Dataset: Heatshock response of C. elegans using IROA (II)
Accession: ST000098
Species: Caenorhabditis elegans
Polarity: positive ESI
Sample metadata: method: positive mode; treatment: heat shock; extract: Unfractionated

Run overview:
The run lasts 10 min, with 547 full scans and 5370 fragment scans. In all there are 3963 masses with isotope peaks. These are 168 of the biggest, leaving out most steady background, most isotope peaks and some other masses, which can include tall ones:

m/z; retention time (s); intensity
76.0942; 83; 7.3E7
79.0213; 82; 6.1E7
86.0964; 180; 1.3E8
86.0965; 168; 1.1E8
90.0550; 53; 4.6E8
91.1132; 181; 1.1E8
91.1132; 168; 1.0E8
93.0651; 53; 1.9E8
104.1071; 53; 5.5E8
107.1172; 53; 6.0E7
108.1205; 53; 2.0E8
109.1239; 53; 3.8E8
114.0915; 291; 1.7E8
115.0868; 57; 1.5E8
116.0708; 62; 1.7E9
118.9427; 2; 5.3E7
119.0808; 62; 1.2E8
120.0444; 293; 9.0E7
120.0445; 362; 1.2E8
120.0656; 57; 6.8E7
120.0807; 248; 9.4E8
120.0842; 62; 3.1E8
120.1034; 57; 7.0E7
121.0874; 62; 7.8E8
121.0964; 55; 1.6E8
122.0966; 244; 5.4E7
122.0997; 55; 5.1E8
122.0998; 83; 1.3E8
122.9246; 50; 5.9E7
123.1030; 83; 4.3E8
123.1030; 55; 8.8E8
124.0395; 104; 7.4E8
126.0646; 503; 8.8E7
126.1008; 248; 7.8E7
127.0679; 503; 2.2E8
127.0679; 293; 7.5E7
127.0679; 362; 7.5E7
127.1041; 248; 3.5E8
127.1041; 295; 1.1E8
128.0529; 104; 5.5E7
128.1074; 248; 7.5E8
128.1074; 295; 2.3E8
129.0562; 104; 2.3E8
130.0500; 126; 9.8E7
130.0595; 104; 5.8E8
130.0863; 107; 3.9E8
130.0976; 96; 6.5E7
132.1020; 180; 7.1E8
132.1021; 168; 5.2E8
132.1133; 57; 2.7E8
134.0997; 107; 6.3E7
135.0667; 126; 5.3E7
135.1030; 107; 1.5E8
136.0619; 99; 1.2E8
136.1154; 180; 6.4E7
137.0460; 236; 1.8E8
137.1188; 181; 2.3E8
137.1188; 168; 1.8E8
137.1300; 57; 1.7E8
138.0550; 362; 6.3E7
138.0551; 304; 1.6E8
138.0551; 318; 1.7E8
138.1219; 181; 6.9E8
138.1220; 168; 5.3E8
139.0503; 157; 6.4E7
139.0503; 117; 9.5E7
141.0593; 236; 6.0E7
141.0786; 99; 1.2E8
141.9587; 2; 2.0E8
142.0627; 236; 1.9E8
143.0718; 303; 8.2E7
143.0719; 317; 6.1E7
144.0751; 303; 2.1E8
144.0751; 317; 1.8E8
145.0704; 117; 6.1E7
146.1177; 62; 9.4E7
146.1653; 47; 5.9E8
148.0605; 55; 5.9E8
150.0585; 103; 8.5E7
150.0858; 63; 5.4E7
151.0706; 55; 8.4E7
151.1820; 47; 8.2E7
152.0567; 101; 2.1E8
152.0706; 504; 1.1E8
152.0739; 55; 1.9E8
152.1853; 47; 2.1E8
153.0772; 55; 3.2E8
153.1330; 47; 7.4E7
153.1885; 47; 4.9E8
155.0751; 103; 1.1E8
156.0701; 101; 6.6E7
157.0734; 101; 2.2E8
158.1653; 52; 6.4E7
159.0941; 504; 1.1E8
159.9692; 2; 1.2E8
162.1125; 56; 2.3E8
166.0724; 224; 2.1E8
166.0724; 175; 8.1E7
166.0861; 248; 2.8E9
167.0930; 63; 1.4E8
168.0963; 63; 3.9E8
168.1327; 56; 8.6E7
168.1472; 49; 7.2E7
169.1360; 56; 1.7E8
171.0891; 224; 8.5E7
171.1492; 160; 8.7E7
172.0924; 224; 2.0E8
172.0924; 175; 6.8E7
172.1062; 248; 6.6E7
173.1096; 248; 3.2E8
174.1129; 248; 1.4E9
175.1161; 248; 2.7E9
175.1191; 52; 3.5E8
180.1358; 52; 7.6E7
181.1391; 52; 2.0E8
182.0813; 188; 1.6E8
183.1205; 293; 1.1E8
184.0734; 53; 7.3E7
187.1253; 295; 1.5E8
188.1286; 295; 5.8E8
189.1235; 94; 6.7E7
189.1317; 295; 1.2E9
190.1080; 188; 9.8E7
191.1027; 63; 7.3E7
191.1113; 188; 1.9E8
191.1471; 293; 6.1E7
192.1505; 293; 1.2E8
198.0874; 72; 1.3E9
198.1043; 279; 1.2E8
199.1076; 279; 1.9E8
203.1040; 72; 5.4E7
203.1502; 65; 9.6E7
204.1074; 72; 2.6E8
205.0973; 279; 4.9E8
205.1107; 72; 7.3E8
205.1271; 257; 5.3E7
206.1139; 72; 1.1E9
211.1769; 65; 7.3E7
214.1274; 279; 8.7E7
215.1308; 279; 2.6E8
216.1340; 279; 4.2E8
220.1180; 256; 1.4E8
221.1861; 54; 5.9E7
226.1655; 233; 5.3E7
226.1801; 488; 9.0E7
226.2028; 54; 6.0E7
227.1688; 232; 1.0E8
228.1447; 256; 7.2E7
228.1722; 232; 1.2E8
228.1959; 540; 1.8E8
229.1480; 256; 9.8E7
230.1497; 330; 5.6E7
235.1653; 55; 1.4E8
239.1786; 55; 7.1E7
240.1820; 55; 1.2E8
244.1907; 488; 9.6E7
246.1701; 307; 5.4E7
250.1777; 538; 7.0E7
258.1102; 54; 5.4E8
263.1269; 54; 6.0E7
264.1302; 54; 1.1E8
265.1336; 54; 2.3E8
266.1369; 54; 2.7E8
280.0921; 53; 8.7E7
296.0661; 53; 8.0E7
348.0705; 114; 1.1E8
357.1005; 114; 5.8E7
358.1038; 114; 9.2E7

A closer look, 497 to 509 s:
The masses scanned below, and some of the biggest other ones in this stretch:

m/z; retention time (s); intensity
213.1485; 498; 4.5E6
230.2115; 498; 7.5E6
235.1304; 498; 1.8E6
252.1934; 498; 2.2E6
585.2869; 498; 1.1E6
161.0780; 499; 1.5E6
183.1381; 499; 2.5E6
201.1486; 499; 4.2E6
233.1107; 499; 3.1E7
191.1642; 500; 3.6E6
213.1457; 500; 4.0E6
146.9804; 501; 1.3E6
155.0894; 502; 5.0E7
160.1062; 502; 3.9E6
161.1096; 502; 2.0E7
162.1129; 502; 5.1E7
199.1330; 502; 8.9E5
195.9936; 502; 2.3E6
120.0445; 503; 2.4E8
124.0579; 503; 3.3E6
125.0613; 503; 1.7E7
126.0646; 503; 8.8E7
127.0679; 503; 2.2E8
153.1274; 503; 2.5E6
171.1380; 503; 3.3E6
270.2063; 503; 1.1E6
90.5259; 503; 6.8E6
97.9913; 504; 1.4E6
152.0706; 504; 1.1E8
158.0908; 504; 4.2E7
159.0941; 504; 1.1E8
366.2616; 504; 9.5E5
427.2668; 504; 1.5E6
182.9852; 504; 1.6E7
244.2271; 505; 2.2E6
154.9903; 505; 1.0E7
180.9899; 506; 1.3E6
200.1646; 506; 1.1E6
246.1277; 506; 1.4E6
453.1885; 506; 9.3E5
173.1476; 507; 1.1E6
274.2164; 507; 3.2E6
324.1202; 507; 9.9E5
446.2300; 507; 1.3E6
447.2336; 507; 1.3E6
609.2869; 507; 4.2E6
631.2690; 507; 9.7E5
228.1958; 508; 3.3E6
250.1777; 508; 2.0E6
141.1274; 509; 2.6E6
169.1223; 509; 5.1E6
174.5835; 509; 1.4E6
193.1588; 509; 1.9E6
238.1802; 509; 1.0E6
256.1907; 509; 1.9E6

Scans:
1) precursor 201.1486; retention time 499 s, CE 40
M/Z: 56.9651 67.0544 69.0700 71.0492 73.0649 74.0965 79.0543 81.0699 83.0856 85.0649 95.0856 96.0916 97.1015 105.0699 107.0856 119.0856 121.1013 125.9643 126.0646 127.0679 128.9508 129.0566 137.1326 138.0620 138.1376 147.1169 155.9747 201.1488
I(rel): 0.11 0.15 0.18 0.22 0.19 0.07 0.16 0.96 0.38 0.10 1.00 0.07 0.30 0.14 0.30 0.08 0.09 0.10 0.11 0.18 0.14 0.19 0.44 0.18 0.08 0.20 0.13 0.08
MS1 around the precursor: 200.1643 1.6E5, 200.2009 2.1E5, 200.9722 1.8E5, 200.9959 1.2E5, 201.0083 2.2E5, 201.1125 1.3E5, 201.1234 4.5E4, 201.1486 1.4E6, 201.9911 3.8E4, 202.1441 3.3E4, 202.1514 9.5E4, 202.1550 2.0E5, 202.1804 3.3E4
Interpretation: Likely formula C11H20O3 ([M+H]+, ion C11H21O3+). Estimated probability 0.96.
Peak assignments:
  m/z 67.0544 C5H7+
  m/z 69.0700 C5H9+
  m/z 71.0492 C4H7O+
  m/z 73.0649 C4H9O+
  m/z 79.0543 C6H7+
  m/z 81.0699 C6H9+
  m/z 83.0856 C6H11+
  m/z 85.0649 C5H9O+
  m/z 95.0856 C7H11+
  m/z 97.1015 C7H13+
  m/z 105.0699 C8H9+
  m/z 107.0856 C8H11+
  m/z 119.0856 C9H11+
  m/z 121.1013 C9H13+
  m/z 137.1326 C10H17+ loss of CH2O2 + H2O
  m/z 147.1169 C11H15+ loss of 3 H2O
  m/z 201.1488 C11H21O3+ precursor

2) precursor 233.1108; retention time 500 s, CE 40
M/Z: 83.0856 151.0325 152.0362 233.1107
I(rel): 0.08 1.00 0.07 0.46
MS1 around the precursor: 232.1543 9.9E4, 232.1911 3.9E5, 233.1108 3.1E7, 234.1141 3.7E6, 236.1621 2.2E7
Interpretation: Likely formula C13H16N2S ([M+H]+, ion C13H17N2S+). Estimated probability 0.98.
Structure candidates for C13H16N2S [M+H]+, most likely first:
  N-Cyclohexyl-1,3-benzothiazol-2-amine, c1ccc2sc(NC3CCCCC3)nc2c1: 0.33
  something else: 0.67
Peak assignments:
  m/z 83.0856 C6H11+
  m/z 151.0325 C7H7N2S+ loss of C6H10
  m/z 233.1107 C13H17N2S+ precursor

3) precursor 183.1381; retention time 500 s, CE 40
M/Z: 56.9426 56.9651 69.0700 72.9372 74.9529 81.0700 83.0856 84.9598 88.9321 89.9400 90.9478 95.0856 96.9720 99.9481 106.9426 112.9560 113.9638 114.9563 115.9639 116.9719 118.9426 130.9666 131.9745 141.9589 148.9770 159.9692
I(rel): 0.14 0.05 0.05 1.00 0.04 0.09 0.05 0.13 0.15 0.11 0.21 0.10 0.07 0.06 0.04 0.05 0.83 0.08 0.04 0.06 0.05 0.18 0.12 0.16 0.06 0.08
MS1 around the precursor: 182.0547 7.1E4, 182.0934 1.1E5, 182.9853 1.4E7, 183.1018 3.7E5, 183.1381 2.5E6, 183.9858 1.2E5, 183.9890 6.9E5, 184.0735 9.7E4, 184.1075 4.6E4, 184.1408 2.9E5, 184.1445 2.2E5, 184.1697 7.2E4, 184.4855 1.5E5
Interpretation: Composition C11H19O2+; not identified further. Another ion of the same compound would help confirm this. Much of the strong signal is not assigned to this ion. The spectrum may be mixed.

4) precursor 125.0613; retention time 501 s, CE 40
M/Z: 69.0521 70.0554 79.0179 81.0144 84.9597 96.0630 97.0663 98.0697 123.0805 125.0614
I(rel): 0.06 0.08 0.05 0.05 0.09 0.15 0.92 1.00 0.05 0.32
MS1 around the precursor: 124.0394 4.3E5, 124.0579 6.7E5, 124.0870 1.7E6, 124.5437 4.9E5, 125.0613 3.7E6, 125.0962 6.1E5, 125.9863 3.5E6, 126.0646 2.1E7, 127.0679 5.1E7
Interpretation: Precursor loses CO to 97.0663. No confident formula. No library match.

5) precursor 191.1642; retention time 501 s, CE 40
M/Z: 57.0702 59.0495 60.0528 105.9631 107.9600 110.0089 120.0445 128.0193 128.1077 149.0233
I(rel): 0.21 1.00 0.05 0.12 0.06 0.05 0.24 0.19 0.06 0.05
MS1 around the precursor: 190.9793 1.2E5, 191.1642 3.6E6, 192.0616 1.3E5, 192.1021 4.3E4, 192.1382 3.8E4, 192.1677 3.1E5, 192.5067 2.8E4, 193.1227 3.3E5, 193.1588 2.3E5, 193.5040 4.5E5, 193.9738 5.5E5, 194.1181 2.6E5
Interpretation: Likely formula C10H22O3 ([M+H]+, ion C10H23O3+). Estimated probability 0.82. Class: Organooxygen compounds.
Structure candidates for C10H22O3 [M+H]+, most likely first:
  1-(1-butoxypropan-2-yloxy)propan-2-ol, CCCCOCC(C)OCC(C)O: 0.17
  something else: 0.83
Peak assignments:
  m/z 57.0702 C4H9+
  m/z 59.0495 C3H7O+

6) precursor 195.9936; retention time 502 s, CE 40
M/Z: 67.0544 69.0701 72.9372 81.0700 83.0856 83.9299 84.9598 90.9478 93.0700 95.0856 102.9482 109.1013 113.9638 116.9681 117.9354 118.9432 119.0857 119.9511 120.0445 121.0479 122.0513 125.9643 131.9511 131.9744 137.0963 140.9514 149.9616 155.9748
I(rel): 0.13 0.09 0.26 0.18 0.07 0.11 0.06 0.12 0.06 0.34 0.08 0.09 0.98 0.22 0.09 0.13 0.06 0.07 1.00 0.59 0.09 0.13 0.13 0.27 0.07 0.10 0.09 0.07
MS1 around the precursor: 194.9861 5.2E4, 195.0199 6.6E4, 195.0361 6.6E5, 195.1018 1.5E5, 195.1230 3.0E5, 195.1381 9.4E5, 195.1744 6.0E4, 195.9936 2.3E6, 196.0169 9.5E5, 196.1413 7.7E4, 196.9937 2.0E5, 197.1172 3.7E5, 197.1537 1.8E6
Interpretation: Likely inorganic or metal-containing ion. This scan alone may not settle the call. Estimated probability 0.78.

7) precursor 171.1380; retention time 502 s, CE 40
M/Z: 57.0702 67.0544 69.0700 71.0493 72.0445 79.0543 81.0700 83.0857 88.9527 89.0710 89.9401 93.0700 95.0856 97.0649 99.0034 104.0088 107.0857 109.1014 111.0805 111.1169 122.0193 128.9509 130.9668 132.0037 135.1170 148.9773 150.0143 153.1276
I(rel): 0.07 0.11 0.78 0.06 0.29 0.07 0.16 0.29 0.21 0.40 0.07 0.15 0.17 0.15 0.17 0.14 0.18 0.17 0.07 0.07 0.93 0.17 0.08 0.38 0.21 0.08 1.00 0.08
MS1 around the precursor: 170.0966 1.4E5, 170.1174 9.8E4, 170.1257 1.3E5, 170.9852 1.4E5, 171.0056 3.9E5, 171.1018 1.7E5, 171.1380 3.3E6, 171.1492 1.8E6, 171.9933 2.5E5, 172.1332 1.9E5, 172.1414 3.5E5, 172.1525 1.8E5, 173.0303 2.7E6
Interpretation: Likely formula C10H18O2 ([M+H]+, ion C10H19O2+). Much of the strong signal is not assigned to this ion.

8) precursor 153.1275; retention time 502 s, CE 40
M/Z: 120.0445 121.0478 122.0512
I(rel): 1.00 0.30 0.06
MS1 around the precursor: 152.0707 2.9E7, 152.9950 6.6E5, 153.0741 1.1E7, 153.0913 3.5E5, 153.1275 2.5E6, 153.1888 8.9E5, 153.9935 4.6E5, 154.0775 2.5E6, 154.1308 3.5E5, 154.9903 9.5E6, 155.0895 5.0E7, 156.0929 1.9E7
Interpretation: Tentative composition C10H17O+. Much of the strong signal is not assigned to this ion. The spectrum may be mixed.

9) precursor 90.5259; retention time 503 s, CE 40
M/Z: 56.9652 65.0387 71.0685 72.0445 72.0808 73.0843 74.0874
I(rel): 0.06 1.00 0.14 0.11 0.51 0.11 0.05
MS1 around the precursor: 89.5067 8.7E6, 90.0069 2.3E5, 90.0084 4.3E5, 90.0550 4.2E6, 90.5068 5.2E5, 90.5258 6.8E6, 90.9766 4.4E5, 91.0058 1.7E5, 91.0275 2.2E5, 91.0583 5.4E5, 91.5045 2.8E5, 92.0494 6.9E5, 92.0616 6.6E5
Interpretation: No confident formula. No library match. The spectrum may be mixed.

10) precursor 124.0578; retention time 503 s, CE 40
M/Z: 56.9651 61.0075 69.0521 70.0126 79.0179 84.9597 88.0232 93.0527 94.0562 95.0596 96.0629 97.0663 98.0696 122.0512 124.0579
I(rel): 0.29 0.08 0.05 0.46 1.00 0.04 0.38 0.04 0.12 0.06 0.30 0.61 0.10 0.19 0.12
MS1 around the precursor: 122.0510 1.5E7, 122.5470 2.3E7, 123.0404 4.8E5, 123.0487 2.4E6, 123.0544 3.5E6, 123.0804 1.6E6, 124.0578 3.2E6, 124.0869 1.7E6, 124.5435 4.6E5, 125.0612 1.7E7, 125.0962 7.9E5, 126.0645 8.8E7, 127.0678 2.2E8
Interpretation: Precursor loses CO to 96.0629. No confident formula. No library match.

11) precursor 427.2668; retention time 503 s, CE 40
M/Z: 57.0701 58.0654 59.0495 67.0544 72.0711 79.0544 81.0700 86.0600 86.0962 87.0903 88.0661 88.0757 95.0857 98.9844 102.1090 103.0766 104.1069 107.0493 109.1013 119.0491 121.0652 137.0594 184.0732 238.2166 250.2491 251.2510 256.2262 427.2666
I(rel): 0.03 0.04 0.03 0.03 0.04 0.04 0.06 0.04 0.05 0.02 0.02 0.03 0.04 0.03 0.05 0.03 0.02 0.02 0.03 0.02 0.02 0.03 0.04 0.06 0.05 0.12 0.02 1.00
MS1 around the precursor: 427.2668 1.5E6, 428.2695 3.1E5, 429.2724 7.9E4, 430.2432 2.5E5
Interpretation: Small ions: 121.0652 C8H9O+, 109.1013 C8H13+, 107.0493 C7H7O+, 104.1069 C5H14NO+, 95.0857 C7H11+, 88.0757 C4H10NO+, 86.0962 C5H12N+, 86.0600 C4H8NO+, 81.0700 C6H9+, 79.0544 C6H7+, 67.0544 C5H7+, 59.0495 C3H7O+, 58.0654 C3H8N+, 57.0701 C4H9+. No confident formula. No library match.

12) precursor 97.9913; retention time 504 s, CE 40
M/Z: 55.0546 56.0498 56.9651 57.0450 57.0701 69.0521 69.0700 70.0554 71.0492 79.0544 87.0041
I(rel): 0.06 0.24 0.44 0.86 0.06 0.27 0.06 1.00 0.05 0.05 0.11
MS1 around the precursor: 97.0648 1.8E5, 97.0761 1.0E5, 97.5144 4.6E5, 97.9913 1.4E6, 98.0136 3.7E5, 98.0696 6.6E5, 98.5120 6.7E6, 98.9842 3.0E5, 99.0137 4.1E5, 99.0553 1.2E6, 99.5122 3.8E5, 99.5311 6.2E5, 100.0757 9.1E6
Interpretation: No confident formula. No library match. The spectrum may be mixed.

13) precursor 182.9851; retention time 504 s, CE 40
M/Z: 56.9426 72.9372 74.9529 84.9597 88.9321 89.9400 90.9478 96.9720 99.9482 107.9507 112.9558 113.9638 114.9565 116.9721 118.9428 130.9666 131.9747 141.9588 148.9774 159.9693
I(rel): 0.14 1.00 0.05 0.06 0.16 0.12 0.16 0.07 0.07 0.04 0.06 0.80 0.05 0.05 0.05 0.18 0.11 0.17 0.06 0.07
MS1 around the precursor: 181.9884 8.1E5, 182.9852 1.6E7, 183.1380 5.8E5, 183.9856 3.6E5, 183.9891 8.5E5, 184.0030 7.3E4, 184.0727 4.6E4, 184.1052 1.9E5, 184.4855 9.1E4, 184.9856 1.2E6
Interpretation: Likely inorganic or metal-containing ion. Estimated probability 0.80.

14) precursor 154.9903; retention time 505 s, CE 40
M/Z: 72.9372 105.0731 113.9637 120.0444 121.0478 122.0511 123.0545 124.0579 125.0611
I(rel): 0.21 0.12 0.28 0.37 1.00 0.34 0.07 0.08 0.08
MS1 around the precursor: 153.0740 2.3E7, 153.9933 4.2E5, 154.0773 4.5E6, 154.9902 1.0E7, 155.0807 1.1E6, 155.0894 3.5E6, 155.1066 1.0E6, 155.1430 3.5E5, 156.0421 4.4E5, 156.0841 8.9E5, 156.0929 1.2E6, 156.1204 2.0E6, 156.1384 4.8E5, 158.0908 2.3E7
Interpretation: Reads as iron adduct ion (FeC4H7N2O+). This scan alone may not settle the call. Estimated probability 0.94.

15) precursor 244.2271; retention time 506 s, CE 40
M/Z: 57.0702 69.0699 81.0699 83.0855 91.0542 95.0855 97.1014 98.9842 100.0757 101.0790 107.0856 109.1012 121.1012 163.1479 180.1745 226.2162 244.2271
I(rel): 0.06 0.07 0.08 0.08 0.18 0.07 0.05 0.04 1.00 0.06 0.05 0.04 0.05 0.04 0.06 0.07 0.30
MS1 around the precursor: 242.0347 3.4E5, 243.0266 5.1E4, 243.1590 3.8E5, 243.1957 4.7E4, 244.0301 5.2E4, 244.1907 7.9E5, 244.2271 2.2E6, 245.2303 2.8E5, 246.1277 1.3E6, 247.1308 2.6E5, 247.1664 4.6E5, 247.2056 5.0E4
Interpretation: Likely formula C14H29NO2 ([M+H]+, ion C14H30NO2+). Estimated probability 0.87.
Peak assignments:
  m/z 57.0702 C4H9+
  m/z 69.0699 C5H9+
  m/z 81.0699 C6H9+
  m/z 83.0855 C6H11+
  m/z 91.0542 C7H7+
  m/z 95.0855 C7H11+
  m/z 97.1014 C7H13+
  m/z 100.0757 C5H10NO+
  m/z 107.0856 C8H11+
  m/z 109.1012 C8H13+
  m/z 121.1012 C9H13+
  m/z 163.1479 C12H19+
  m/z 180.1745 C12H22N+
  m/z 226.2162 C14H28NO+ loss of H2O
  m/z 244.2271 C14H30NO2+ precursor

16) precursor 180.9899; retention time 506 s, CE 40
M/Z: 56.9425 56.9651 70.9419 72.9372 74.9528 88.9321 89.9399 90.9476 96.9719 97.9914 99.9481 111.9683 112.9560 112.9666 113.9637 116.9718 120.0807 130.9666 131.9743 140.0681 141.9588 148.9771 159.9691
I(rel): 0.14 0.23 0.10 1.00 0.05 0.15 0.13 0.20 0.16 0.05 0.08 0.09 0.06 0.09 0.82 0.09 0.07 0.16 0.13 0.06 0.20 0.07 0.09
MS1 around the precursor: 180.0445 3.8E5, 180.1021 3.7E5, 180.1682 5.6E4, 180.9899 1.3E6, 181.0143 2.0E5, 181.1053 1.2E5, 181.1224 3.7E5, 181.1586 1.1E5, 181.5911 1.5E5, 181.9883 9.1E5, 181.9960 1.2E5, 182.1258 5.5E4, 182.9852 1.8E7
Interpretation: Likely inorganic or metal-containing ion. Estimated probability 0.80.

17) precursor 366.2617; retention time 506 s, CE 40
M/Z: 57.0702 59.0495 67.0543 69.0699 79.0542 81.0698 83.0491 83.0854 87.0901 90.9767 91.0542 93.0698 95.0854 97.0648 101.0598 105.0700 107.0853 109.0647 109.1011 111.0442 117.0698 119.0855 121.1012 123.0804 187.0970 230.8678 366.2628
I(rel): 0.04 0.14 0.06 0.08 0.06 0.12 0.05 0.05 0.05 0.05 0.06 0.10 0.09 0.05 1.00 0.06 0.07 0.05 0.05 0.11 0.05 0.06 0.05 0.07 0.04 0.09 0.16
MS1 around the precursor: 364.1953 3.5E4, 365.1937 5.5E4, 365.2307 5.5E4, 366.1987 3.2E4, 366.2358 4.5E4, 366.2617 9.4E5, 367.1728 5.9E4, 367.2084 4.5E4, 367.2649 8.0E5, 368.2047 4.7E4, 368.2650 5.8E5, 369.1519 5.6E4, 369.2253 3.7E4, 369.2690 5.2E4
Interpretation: Small ions: 123.0804 C8H11O+, 119.0855 C9H11+, 111.0442 C6H7O2+, 109.1011 C8H13+, 109.0647 C7H9O+, 107.0853 C8H11+, 105.0700 C8H9+, 101.0598 C5H9O2+, 95.0854 C7H11+, 93.0698 C7H9+, 91.0542 C7H7+, 83.0854 C6H11+, 83.0491 C5H7O+, 81.0698 C6H9+, 79.0542 C6H7+, 69.0699 C5H9+, 67.0543 C5H7+, 59.0495 C3H7O+. No confident formula. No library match.

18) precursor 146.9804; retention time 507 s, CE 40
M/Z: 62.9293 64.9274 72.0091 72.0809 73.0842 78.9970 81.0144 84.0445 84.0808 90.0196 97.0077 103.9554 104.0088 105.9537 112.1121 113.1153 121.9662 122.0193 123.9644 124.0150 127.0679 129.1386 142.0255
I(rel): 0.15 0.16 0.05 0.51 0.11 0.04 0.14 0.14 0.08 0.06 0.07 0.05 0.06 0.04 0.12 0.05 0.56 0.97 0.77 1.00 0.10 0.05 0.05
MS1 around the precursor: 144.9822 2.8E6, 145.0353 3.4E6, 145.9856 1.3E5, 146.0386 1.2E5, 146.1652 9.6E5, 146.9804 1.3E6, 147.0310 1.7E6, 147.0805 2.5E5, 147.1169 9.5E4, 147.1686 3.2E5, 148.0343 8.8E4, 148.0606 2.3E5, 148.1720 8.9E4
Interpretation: No confident formula. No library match. The spectrum may be mixed.

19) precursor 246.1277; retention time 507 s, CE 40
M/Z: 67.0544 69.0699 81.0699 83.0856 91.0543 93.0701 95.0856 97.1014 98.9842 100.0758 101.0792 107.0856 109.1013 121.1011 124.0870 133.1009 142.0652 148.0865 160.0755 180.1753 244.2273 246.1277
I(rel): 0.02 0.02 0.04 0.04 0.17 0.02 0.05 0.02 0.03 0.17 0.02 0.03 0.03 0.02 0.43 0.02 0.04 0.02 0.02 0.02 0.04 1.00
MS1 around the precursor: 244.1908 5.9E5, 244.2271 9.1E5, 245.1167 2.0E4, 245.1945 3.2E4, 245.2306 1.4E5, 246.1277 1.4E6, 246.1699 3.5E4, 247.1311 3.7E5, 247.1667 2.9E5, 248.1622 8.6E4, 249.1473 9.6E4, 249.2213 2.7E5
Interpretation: Small ions: 142.0652 C10H8N+, 124.0870 C6H10N3+, 121.1011 C9H13+, 109.1013 C8H13+, 107.0856 C8H11+, 100.0758 C5H10NO+, 97.1014 C7H13+, 95.0856 C7H11+, 83.0856 C6H11+, 81.0699 C6H9+, 69.0699 C5H9+. No confident formula. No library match.

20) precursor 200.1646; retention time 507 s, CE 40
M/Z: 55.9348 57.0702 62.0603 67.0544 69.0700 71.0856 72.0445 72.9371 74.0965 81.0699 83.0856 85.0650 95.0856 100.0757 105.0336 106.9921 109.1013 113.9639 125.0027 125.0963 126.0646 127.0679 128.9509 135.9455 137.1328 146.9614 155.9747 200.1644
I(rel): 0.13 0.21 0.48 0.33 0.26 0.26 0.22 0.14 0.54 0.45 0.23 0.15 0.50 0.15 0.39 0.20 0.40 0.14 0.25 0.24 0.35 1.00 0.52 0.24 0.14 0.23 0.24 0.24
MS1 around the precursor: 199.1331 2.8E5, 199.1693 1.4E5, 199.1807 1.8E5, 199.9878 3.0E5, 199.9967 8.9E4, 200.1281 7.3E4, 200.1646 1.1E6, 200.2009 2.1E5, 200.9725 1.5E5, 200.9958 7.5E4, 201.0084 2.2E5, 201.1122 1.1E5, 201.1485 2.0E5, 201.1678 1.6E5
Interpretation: Tentative composition C11H22NO2+. This spectrum alone may not be enough to confirm it. Estimated probability 0.79.
Structure candidates for C11H21NO2 [M+H]+, most likely first:
  10-oxoundecanamide, CC(=O)CCCCCCCCC(N)=O: 0.11
  11-oxoundecanamide, NC(=O)CCCCCCCCCC=O: 0.06
  something else: 0.83
Peak assignments:
  m/z 57.0702 C4H9+
  m/z 62.0603 C2H8NO+
  m/z 67.0544 C5H7+
  m/z 69.0700 C5H9+
  m/z 71.0856 C5H11+
  m/z 72.0445 C3H6NO+
  m/z 74.0965 C4H12N+
  m/z 81.0699 C6H9+
  m/z 83.0856 C6H11+
  m/z 85.0650 C5H9O+
  m/z 95.0856 C7H11+
  m/z 100.0757 C5H10NO+
  m/z 109.1013 C8H13+ loss of C3H9NO2
  m/z 125.0963 C8H13O+ loss of C3H9NO
  m/z 137.1328 C10H17+ loss of CH5NO2
  m/z 200.1644 C11H22NO2+ precursor

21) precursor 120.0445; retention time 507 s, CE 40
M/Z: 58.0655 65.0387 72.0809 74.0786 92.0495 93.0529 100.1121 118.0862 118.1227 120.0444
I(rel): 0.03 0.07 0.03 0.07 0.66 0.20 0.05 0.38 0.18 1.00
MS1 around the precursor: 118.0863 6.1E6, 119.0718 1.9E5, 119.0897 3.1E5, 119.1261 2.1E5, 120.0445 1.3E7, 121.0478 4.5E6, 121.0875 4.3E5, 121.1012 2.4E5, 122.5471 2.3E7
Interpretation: Precursor loses CO to 92.0495. Small ions: 92.0495 C6H6N+, 65.0387 C5H5+. No confident formula. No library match.

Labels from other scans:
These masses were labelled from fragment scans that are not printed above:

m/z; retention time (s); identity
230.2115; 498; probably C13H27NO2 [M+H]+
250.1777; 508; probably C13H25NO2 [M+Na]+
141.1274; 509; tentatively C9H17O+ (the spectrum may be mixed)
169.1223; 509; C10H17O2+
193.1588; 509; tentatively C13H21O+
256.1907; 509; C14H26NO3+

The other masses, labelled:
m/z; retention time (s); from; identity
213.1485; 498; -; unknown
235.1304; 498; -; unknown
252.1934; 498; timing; probably [M+Na]+ of the molecule that gives 230.2115 (C13H27NO2)
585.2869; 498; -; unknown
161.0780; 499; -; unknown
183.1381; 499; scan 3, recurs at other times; probably C11H19O2+ (the spectrum may be mixed) (perhaps background, or a peak's tail)
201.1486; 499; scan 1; probably C11H20O3 [M+H]+
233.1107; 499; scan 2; probably C13H16N2S [M+H]+
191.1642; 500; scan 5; probably C10H22O3 [M+H]+
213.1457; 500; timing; probably [M+Na]+ of the molecule that gives 191.1642 (C10H22O3)
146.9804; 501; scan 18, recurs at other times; unknown (perhaps background, or a peak's tail)
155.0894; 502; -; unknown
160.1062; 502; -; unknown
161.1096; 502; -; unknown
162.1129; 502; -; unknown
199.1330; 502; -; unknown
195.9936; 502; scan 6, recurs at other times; probably an inorganic or metal-containing ion (perhaps background, or a peak's tail)
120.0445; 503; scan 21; unknown
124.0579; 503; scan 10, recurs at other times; unknown (perhaps background, or a peak's tail)
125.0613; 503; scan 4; unknown
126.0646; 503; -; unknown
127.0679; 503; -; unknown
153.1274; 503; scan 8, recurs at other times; tentatively C10H17O+ (the spectrum may be mixed) (perhaps background, or a peak's tail)
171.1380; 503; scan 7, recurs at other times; probably C10H18O2 [M+H]+ (the spectrum may be mixed) (perhaps background, or a peak's tail)
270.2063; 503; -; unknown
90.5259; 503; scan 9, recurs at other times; unknown (perhaps background, or a peak's tail)
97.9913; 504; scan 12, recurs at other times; unknown (perhaps background, or a peak's tail)
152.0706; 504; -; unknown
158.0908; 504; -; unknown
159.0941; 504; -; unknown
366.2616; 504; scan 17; unknown
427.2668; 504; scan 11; unknown
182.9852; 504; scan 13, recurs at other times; probably an inorganic or metal-containing ion (perhaps background, or a peak's tail)
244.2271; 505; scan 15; probably C14H29NO2 [M+H]+
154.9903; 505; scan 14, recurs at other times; probably an iron adduct ion (perhaps background, or a peak's tail)
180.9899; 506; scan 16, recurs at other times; probably an inorganic or metal-containing ion (perhaps background, or a peak's tail)
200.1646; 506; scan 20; tentatively C11H22NO2+
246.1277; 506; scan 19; unknown
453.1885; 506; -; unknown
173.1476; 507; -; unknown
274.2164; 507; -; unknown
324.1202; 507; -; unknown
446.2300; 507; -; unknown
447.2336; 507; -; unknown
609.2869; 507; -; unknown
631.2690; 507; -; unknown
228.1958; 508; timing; probably [M+H]+ of the molecule that gives 250.1777 (C13H25NO2)
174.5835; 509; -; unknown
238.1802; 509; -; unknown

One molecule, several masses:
- At 498 s, 2 masses probably come from one molecule, C13H27NO2: 230.2115 [M+H]+ and 252.1934 [M+Na]+.
- At 500 s, 2 masses probably come from one molecule, C10H22O3: 191.1642 [M+H]+ and 213.1457 [M+Na]+.
- At 508 s, 2 masses probably come from one molecule, C13H25NO2: 250.1777 [M+Na]+ and 228.1958 [M+H]+.